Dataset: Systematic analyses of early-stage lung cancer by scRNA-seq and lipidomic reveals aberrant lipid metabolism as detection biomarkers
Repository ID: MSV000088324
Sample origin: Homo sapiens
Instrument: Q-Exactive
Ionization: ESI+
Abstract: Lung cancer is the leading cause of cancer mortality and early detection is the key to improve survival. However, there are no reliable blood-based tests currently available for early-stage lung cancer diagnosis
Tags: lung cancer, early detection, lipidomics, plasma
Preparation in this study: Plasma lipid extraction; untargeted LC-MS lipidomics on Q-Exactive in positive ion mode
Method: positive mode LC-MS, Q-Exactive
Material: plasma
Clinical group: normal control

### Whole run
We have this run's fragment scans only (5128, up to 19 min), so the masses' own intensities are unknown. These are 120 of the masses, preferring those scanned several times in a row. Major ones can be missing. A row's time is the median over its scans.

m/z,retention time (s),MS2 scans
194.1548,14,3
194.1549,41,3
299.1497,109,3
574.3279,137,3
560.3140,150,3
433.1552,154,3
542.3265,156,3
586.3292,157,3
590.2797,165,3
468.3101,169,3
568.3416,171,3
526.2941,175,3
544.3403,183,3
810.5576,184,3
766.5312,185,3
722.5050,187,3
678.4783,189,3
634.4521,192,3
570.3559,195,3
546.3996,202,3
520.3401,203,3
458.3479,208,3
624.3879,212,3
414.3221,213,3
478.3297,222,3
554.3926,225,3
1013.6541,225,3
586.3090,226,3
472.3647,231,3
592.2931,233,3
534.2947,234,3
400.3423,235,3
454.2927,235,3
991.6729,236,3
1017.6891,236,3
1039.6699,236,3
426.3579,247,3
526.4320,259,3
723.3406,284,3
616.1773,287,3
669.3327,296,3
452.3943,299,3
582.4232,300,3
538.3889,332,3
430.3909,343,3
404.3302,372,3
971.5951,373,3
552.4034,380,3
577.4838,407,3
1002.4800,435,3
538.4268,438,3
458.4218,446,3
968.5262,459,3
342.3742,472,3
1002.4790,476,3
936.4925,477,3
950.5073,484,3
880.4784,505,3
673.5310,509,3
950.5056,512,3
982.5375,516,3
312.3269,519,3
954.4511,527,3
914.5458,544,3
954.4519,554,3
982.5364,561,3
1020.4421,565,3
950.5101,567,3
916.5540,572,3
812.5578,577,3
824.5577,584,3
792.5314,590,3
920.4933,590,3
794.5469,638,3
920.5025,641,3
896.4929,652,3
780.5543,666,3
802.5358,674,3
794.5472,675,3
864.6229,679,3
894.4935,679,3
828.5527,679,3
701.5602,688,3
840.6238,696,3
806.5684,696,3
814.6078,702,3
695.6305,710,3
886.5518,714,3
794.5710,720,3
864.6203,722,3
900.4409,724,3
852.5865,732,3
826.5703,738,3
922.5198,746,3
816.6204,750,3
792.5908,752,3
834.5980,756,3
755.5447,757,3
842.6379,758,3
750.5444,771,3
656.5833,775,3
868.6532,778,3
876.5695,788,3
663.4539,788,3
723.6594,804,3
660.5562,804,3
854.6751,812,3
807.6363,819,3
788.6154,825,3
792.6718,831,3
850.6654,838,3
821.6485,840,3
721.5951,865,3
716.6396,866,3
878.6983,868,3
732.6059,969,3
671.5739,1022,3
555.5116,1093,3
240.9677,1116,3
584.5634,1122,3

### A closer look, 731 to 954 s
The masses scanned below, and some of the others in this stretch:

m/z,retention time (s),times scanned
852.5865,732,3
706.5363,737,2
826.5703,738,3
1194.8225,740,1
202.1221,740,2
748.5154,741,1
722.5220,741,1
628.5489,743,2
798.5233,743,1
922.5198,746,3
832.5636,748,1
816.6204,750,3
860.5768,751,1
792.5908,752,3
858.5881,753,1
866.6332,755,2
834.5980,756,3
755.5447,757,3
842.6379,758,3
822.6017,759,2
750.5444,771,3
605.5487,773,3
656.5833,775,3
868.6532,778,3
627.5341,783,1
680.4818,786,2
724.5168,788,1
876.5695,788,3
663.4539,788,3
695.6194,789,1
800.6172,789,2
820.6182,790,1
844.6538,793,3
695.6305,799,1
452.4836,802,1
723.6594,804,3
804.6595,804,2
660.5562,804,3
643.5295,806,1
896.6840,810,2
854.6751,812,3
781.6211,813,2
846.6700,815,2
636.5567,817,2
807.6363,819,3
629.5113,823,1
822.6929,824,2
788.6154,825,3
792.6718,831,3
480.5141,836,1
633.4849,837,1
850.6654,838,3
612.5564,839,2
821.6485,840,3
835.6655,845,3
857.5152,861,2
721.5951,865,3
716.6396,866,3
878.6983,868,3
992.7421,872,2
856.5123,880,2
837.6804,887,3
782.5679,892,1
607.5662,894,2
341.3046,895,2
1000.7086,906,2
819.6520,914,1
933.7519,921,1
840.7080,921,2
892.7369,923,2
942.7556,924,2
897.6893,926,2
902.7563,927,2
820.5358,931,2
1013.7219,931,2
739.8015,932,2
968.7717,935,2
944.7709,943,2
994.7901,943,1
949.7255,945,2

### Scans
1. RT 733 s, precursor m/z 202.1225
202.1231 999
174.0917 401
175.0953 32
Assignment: Tentatively 6-ethoxy-2,4-dimethylquinoline, CCOc1ccc2nc(C)cc(C)c2c1 (C13H15NO, [M+H]+). Class: Quinolines and derivatives.
Peak formulas, by exact mass: 202.1231: C13H16NO+ (precursor) | 174.0917: C11H12NO+
Structure candidates for C13H15NO [M+H]+, most likely first: 6-ethoxy-2,4-dimethylquinoline, CCOc1ccc2nc(C)cc(C)c2c1, p=0.67 | none of these, p=0.33

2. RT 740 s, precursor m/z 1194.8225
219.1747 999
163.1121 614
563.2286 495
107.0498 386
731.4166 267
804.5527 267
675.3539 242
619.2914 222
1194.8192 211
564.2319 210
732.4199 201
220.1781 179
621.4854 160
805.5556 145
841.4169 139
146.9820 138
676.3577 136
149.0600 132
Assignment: Tentative composition C73H112NO12+. Another ion of the same compound would help confirm this.
Peak formulas, by exact mass: 1194.8192: C73H112NO12+ (precursor) | 841.4169: C49H61O12+ | 805.5556: C46H77O11+ | 804.5527: C49H74NO8+ | 732.4199: C43H58NO9+ | 731.4166: C44H59O9+ | 676.3577: C39H50NO9+ | 675.3539: C40H51O9+ | 219.1747: C15H23O+ | 163.1121: C11H15O+ | 149.0600: C9H9O2+ | 107.0498: C7H7O+

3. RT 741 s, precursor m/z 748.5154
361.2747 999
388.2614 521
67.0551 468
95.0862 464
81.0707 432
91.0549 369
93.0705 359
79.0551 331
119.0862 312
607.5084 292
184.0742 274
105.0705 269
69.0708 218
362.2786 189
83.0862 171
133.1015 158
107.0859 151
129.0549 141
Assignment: Low-mass fragments fit 119.0862 C9H11+, 107.0859 C8H11+, 105.0705 C8H9+, 95.0862 C7H11+, 93.0705 C7H9+, 91.0549 C7H7+, 83.0862 C6H11+, 81.0707 C6H9+, 79.0551 C6H7+, 69.0708 C5H9+, 67.0551 C5H7+. Often a marker: 91.0549 (benzyl or tropylium); isomers are possible. Tentative formulas, best first: C39H75NO10P+, score 0.29. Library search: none.

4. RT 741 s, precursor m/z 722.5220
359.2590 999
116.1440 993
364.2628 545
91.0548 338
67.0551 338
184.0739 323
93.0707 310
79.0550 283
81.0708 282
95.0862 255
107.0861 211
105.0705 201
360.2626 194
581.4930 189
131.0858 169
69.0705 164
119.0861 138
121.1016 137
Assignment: Low-mass fragments fit 119.0861 C9H11+, 116.1440 C7H18N+, 107.0861 C8H11+, 105.0705 C8H9+, 95.0862 C7H11+, 93.0707 C7H9+, 91.0548 C7H7+, 81.0708 C6H9+, 79.0550 C6H7+, 69.0705 C5H9+, 67.0551 C5H7+. Often a marker: 91.0548 (benzyl or tropylium); isomers are possible. Formula: undetermined. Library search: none.

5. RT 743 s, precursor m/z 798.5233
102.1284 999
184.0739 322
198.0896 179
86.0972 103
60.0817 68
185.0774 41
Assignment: Tentative composition C41H78NNaO10P+. Another ion of the same compound would help confirm this.
Peak formulas, by exact mass: 102.1284: C6H16N+ | 86.0972: C5H12N+ | 60.0817: C3H10N+

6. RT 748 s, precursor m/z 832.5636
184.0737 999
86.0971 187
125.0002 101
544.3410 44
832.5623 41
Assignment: Ion C44H83NO11P+, likely [M+H]+ of C44H82NO11P; structure open.
Peak formulas, by exact mass: 544.3410: C28H51NO7P+ | 184.0737: C5H15NO4P+ | 125.0002: C2H6O4P+ | 86.0971: C5H12N+
Structure candidates for C44H82NO11P [M+H]+, most likely first: p-isopgf2-pc, CCCCCCCCCCCCCCCC(=O)OCC(COP(=O)([O-])OCC[N+](C)(C)C)OC(=O)CCCC=CCC1C(O)CC(O)C1C=CC(O)CCCCC, p=0.11 | CCCCCCCCCCCCCCCC(=O)OC(COC(=O)CCCCCCC1C(O)CC(=O)C1C=CC(O)CCCCC)COP(=O)([O-])OCC[N+](C)(C)C, p=0.03 | none of these, p=0.86

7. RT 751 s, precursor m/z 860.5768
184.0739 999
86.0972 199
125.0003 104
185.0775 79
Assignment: Tentative composition C47H84NNaO9P+. Another ion of the same compound would help confirm this.
Peak formulas, by exact mass: 86.0972: C5H12N+

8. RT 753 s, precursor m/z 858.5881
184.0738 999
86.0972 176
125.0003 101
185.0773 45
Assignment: Ion C46H85NO11P+, likely [M+H]+ of C46H84NO11P; structure open.
Peak formulas, by exact mass: 184.0738: C5H15NO4P+ | 125.0003: C2H6O4P+ | 86.0972: C5H12N+
Structure candidates for C46H84NO11P [M+H]+, most likely first: CCC=CCC(C=CC1C2CC(OO2)C1CC=CCCCC(=O)OC(COCCCCCCCCCCCCCCCCCC)COP(=O)([O-])OCC[N+](C)(C)C)OO, p=0.05 | CCCCCCCCCCCCCCCCCC(=O)OCC(COP(=O)([O-])OCC[N+](C)(C)C)OC(=O)CCCC=CCC1C(O)CC(=O)C1C=CC(O)CCCCC, p=0.04 | none of these, p=0.91

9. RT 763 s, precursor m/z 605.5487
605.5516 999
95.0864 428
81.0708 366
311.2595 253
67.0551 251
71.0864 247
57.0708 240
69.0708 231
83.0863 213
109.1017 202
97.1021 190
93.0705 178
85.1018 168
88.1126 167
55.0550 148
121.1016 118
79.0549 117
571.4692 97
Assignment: Tentative composition C39H73O4+. Class: Glycerolipids.
Peak formulas, by exact mass: 605.5516: C39H73O4+ (precursor) | 311.2595: C19H35O3+ | 121.1016: C9H13+ | 109.1017: C8H13+ | 97.1021: C7H13+ | 95.0864: C7H11+ | 93.0705: C7H9+ | 85.1018: C6H13+ | 83.0863: C6H11+ | 81.0708: C6H9+ | 79.0549: C6H7+ | 71.0864: C5H11+ | 69.0708: C5H9+ | 67.0551: C5H7+ | 57.0708: C4H9+ | 55.0550: C4H7+

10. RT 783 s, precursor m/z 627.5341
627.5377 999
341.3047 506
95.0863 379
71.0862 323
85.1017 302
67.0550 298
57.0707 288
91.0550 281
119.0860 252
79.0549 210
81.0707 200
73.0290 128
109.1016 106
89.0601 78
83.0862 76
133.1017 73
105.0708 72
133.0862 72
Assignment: Tentative composition C39H72NaO4+. Another ion of the same compound would help confirm this.
Peak formulas, by exact mass: 627.5377: C39H72NaO4+ (precursor) | 341.3047: C21H41O3+ | 133.1017: C10H13+ | 119.0860: C9H11+ | 109.1016: C8H13+ | 105.0708: C8H9+ | 95.0863: C7H11+ | 91.0550: C7H7+ | 85.1017: C6H13+ | 83.0862: C6H11+ | 81.0707: C6H9+ | 79.0549: C6H7+ | 73.0290: C3H5O2+ | 71.0862: C5H11+ | 67.0550: C5H7+ | 57.0707: C4H9+

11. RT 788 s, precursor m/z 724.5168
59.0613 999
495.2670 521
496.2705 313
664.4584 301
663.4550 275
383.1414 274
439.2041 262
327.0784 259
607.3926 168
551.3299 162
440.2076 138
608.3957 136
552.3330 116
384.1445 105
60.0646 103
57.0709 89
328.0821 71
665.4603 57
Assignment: Low-mass fragments fit 59.0613 C2H7N2+, 57.0709 C4H9+. Tentative formulas, best first: C36H74N3O9S+, score 0.08. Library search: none.

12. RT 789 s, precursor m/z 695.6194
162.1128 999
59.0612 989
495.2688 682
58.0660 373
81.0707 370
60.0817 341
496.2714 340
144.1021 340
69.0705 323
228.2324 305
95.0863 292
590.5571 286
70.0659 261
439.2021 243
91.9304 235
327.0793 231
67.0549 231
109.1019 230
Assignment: Low-mass fragments fit 109.1019 C8H13+, 95.0863 C7H11+, 81.0707 C6H9+, 70.0659 C4H8N+, 69.0705 C5H9+, 67.0549 C5H7+, 60.0817 C3H10N+, 59.0612 C2H7N2+, 58.0660 C3H8N+. Often a marker: 70.0659 (proline immonium); isomers are possible. Formula: undetermined. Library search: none.

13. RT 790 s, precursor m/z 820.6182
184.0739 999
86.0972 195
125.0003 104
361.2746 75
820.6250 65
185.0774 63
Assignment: Likely the lipid PC O-40:6 (C48H86NO7P, [M+H]+).
Peak formulas, by exact mass: 820.6250: C48H87NO7P+ (precursor) | 361.2746: C23H37O3+ | 184.0739: C5H15NO4P+ | 125.0003: C2H6O4P+ | 86.0972: C5H12N+

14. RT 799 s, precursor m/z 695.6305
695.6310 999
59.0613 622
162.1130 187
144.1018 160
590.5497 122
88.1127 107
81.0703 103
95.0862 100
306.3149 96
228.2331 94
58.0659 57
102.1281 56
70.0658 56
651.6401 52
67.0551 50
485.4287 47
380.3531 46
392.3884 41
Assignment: Tentative composition C42H83N2O5+.
Peak formulas, by exact mass: 695.6310: C42H83N2O5+ (precursor) | 651.6401: C41H83N2O3+ | 590.5497: C38H72NO3+ | 392.3884: C26H50NO+ | 380.3531: C24H46NO2+ | 306.3149: C21H40N+ | 228.2331: C14H30NO+ | 162.1130: C7H16NO3+ | 144.1018: C7H14NO2+ | 102.1281: C6H16N+ | 95.0862: C7H11+ | 88.1127: C5H14N+ | 81.0703: C6H9+ | 70.0658: C4H8N+ | 67.0551: C5H7+ | 59.0613: C2H7N2+ | 58.0659: C3H8N+

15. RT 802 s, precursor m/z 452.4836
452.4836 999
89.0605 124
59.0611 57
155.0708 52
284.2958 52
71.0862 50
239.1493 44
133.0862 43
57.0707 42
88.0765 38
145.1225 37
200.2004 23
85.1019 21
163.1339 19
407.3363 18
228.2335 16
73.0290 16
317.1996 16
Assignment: Tentative composition C30H62NO+.

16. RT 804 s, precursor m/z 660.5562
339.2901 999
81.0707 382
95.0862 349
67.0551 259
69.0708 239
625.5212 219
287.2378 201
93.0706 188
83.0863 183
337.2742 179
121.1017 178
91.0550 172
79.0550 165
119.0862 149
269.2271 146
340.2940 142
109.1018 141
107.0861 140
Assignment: Level 3: DG 18:1_20:4 | C41H70O5 | [M+NH4]+.
Peak formulas, by exact mass: 625.5212: C41H69O4+ | 339.2901: C21H39O3+ | 337.2742: C21H37O3+ | 287.2378: C20H31O+ | 269.2271: C20H29+ | 121.1017: C9H13+ | 119.0862: C9H11+ | 109.1018: C8H13+ | 107.0861: C8H11+ | 95.0862: C7H11+ | 93.0706: C7H9+ | 91.0550: C7H7+ | 83.0863: C6H11+ | 81.0707: C6H9+ | 79.0550: C6H7+ | 69.0708: C5H9+ | 67.0551: C5H7+

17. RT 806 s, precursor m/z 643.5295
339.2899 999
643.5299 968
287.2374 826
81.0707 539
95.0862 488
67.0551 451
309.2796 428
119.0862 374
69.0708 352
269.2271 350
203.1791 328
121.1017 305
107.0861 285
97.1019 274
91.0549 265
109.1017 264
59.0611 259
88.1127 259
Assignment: Appears at about the same time as scan 16, and the two masses fit one molecule, C41H70O5, as [M+NH4]+ there and [M+H]+ here. That would make the ion C41H71O5+.
Peak formulas, by exact mass: 643.5299: C41H71O5+ (precursor) | 339.2899: C21H39O3+ | 309.2796: C20H37O2+ | 287.2374: C20H31O+ | 269.2271: C20H29+ | 203.1791: C15H23+ | 121.1017: C9H13+ | 119.0862: C9H11+ | 109.1017: C8H13+ | 107.0861: C8H11+ | 97.1019: C7H13+ | 95.0862: C7H11+ | 91.0549: C7H7+ | 81.0707: C6H9+ | 69.0708: C5H9+ | 67.0551: C5H7+

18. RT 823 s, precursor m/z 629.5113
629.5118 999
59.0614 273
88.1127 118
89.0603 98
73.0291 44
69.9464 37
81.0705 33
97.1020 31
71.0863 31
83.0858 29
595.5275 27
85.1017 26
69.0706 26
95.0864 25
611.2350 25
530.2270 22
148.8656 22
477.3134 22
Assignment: Composition C38H70NaO5+; not identified further. Another ion of the same compound would help confirm this.

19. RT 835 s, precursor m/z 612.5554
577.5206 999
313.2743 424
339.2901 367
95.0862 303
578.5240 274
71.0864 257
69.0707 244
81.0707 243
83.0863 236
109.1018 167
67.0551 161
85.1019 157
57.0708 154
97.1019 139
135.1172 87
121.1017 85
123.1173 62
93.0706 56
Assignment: DG 16:0_18:1, C37H70O5, [M+NH4]+; diacylglycerol by its class-specific fragments.
Peak formulas, by exact mass: 577.5206: C37H69O4+ | 339.2901: C21H39O3+ | 313.2743: C19H37O3+ | 135.1172: C10H15+ | 123.1173: C9H15+ | 121.1017: C9H13+ | 109.1018: C8H13+ | 97.1019: C7H13+ | 95.0862: C7H11+ | 93.0706: C7H9+ | 85.1019: C6H13+ | 83.0863: C6H11+ | 81.0707: C6H9+ | 71.0864: C5H11+ | 69.0707: C5H9+ | 67.0551: C5H7+ | 57.0708: C4H9+

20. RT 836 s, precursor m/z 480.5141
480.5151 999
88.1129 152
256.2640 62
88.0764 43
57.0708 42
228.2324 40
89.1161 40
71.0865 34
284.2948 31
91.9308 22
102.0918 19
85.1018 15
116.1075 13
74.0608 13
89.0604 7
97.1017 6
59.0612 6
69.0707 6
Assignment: Tentative formulas, best first: C32H66NO+, score 0.78. The first would be C32H65NO as [M+H]+. Under C32H66NO+: assigned ions: 284.2948 C18H38NO+, 256.2640 C16H34NO+, 228.2324 C14H30NO+, 116.1075 C6H14NO+, 102.0918 C5H12NO+, 97.1017 C7H13+, 88.1129 C5H14N+, 88.0764 C4H10NO+, 85.1018 C6H13+, 74.0608 C3H8NO+, 71.0865 C5H11+, 69.0707 C5H9+, 57.0708 C4H9+. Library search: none.

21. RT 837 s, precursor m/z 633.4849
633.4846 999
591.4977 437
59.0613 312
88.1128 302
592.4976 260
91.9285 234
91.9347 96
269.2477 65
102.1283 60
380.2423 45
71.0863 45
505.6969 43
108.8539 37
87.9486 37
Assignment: Appears at about the same time as scan 19, and the two masses fit one molecule, C37H70O5, as [M+NH4]+ there and [M+K]+ here. That would make the ion C37H70KO5+.

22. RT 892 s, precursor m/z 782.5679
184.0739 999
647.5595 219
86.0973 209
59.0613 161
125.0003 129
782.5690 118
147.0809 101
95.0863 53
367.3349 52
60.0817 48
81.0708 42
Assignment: Tentative composition C44H81NO8P+.
Peak formulas, by exact mass: 782.5690: C44H81NO8P+ (precursor) | 184.0739: C5H15NO4P+ | 147.0809: C10H11O+ | 125.0003: C2H6O4P+ | 95.0863: C7H11+ | 86.0973: C5H12N+ | 81.0708: C6H9+ | 60.0817: C3H10N+

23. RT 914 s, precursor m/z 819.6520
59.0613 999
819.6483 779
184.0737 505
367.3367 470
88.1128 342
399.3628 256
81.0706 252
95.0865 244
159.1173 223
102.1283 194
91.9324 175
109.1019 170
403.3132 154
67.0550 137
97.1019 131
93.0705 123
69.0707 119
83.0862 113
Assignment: Low-mass fragments fit 109.1019 C8H13+, 102.1283 C6H16N+, 97.1019 C7H13+, 95.0865 C7H11+, 93.0705 C7H9+, 88.1128 C5H14N+, 83.0862 C6H11+, 81.0706 C6H9+, 69.0707 C5H9+, 67.0550 C5H7+, 59.0613 C2H7N2+. Formula: undetermined. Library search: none.

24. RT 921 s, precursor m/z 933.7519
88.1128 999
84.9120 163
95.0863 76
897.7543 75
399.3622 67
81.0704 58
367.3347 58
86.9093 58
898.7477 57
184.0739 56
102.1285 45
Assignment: Low-mass fragments fit 95.0863 C7H11+, 88.1128 C5H14N+, 81.0704 C6H9+. Formula: undetermined. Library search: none.

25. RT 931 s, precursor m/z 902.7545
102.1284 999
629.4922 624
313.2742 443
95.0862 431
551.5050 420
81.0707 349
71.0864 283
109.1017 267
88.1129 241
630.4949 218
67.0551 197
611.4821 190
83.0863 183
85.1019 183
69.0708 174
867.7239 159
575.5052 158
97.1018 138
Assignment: Neutral losses: H2O + NH3 to 867.7239. Low-mass fragments fit 109.1017 C8H13+, 102.1284 C6H16N+, 97.1018 C7H13+, 95.0862 C7H11+, 88.1129 C5H14N+, 85.1019 C6H13+, 83.0863 C6H11+, 81.0707 C6H9+, 71.0864 C5H11+, 69.0708 C5H9+, 67.0551 C5H7+. Formula: undetermined. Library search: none.

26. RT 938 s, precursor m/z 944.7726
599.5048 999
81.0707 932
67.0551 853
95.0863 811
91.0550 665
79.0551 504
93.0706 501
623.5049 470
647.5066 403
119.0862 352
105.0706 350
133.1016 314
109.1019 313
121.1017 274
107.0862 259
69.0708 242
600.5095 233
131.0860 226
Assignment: triacylglycerol; TG 58:10; C61H98O6; [M+NH4]+. Sum composition; the individual chains are not resolved.
Peak formulas, by exact mass: 647.5066: C43H67O4+ | 623.5049: C41H67O4+ | 599.5048: C39H67O4+ | 133.1016: C10H13+ | 131.0860: C10H11+ | 121.1017: C9H13+ | 119.0862: C9H11+ | 109.1019: C8H13+ | 107.0862: C8H11+ | 105.0706: C8H9+ | 95.0863: C7H11+ | 93.0706: C7H9+ | 91.0550: C7H7+ | 81.0707: C6H9+ | 79.0551: C6H7+ | 69.0708: C5H9+ | 67.0551: C5H7+

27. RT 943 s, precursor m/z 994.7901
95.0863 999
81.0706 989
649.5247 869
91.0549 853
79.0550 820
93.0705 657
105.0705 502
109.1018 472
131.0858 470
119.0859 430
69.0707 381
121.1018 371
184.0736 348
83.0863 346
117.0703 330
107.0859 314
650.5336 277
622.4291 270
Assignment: Low-mass fragments fit 121.1018 C9H13+, 117.0703 C9H9+, 109.1018 C8H13+, 107.0859 C8H11+, 105.0705 C8H9+, 95.0863 C7H11+, 93.0705 C7H9+, 91.0549 C7H7+, 83.0863 C6H11+, 81.0706 C6H9+, 79.0550 C6H7+, 69.0707 C5H9+. Often a marker: 91.0549 (benzyl or tropylium); isomers are possible. Formula: undetermined. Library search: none.

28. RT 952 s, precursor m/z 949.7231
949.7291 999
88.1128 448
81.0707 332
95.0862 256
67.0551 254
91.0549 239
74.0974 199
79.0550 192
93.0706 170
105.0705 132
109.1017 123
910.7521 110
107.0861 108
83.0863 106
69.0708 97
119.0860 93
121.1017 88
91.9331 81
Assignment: This mass peaks at the same time as that of scan 26, and the two masses fit one molecule, C61H98O6, as [M+NH4]+ there and [M+Na]+ here. That would make the ion C61H98NaO6+.
Peak formulas, by exact mass: 949.7291: C61H98NaO6+ (precursor) | 121.1017: C9H13+ | 119.0860: C9H11+ | 109.1017: C8H13+ | 107.0861: C8H11+ | 105.0705: C8H9+ | 95.0862: C7H11+ | 93.0706: C7H9+ | 91.0549: C7H7+ | 83.0863: C6H11+ | 81.0707: C6H9+ | 79.0550: C6H7+ | 69.0708: C5H9+ | 67.0551: C5H7+

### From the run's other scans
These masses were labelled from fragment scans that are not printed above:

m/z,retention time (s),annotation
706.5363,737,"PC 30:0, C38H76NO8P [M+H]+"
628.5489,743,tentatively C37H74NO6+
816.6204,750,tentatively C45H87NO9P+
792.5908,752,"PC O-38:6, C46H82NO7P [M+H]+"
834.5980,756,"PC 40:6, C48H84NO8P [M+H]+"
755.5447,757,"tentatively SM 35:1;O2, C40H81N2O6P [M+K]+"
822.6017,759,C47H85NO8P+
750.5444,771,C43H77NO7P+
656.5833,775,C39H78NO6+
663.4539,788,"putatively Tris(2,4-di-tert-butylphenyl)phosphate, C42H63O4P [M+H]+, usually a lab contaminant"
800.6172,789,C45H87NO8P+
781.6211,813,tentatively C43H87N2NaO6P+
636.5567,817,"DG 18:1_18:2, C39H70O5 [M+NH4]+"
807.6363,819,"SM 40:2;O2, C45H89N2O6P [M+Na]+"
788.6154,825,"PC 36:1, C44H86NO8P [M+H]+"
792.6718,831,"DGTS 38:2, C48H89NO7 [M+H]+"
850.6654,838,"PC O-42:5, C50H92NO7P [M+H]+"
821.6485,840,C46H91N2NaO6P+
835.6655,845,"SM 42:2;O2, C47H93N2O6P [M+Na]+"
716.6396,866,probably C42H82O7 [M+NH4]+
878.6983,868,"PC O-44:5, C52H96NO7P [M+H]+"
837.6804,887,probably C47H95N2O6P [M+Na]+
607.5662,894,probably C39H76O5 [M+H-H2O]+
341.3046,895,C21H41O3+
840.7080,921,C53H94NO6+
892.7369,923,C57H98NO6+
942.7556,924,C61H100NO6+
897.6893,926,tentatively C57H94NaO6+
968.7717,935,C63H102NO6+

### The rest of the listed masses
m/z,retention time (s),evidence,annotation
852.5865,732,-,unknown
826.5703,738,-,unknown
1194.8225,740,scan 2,tentatively C73H112NO12+
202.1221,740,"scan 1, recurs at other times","tentatively 6-ethoxy-2,4-dimethylquinoline, C13H15NO [M+H]+ (perhaps background, or a peak's tail)"
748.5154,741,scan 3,unknown
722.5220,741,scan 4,unknown
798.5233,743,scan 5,tentatively C41H78NNaO10P+
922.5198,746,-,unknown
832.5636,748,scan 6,probably C44H82NO11P [M+H]+
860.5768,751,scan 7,tentatively C47H84NNaO9P+
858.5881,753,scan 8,probably C46H84NO11P [M+H]+
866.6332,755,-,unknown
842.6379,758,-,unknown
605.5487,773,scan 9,tentatively C39H73O4+
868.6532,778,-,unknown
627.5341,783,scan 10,tentatively C39H72NaO4+
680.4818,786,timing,"probably [M+NH4]+ of the molecule that gives 663.4539 (putatively Tris(2,4-di-tert-butylphenyl)phosphate), usually a lab contaminant"
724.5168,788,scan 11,unknown
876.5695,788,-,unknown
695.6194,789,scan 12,unknown
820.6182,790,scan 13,"likely PC O-40:6, C48H86NO7P [M+H]+"
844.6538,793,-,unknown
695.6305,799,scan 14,tentatively C42H83N2O5+
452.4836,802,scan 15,tentatively C30H62NO+
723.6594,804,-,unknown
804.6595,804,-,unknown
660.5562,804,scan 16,"DG 18:1_20:4, C41H70O5 [M+NH4]+"
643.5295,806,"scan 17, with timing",probably [M+H]+ of the molecule that gives 660.5562 (DG 18:1_20:4)
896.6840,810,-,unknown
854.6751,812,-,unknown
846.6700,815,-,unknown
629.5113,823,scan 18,probably C38H70NaO5+
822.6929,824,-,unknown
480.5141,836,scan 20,unknown
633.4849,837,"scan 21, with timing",probably [M+K]+ of the molecule that gives 612.5564 (DG 16:0_18:1)
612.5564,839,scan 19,"DG 16:0_18:1, C37H70O5 [M+NH4]+"
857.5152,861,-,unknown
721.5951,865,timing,probably [M+Na]+ of the molecule that gives 716.6396 (C42H82O7)
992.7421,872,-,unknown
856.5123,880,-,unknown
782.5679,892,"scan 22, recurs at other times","tentatively C44H81NO8P+ (perhaps background, or a peak's tail)"
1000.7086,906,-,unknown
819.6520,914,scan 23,unknown
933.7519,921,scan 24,unknown
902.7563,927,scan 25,unknown
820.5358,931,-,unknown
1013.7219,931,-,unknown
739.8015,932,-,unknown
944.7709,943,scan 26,"TG 58:10, C61H98O6 [M+NH4]+"
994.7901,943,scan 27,unknown
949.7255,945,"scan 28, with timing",probably [M+Na]+ of the molecule that gives 944.7709 (TG 58:10)

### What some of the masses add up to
- At 788 s, 2 masses probably come from one molecule, putatively Tris(2,4-di-tert-butylphenyl)phosphate (C42H63O4P), usually a lab contaminant: 663.4539 [M+H]+ and 680.4818 [M+NH4]+.
- At 804 s, 2 masses probably come from one molecule, DG 18:1_20:4 (C41H70O5): 660.5562 [M+NH4]+ and 643.5295 [M+H]+.
- At 839 s, 2 masses probably come from one molecule, DG 16:0_18:1 (C37H70O5): 612.5564 [M+NH4]+ and 633.4849 [M+K]+.
- At 866 s, 2 masses probably come from one molecule, C42H82O7: 716.6396 [M+NH4]+ and 721.5951 [M+Na]+.
- At 943 s, 2 masses probably come from one molecule, TG 58:10 (C61H98O6): 944.7709 [M+NH4]+ and 949.7255 [M+Na]+.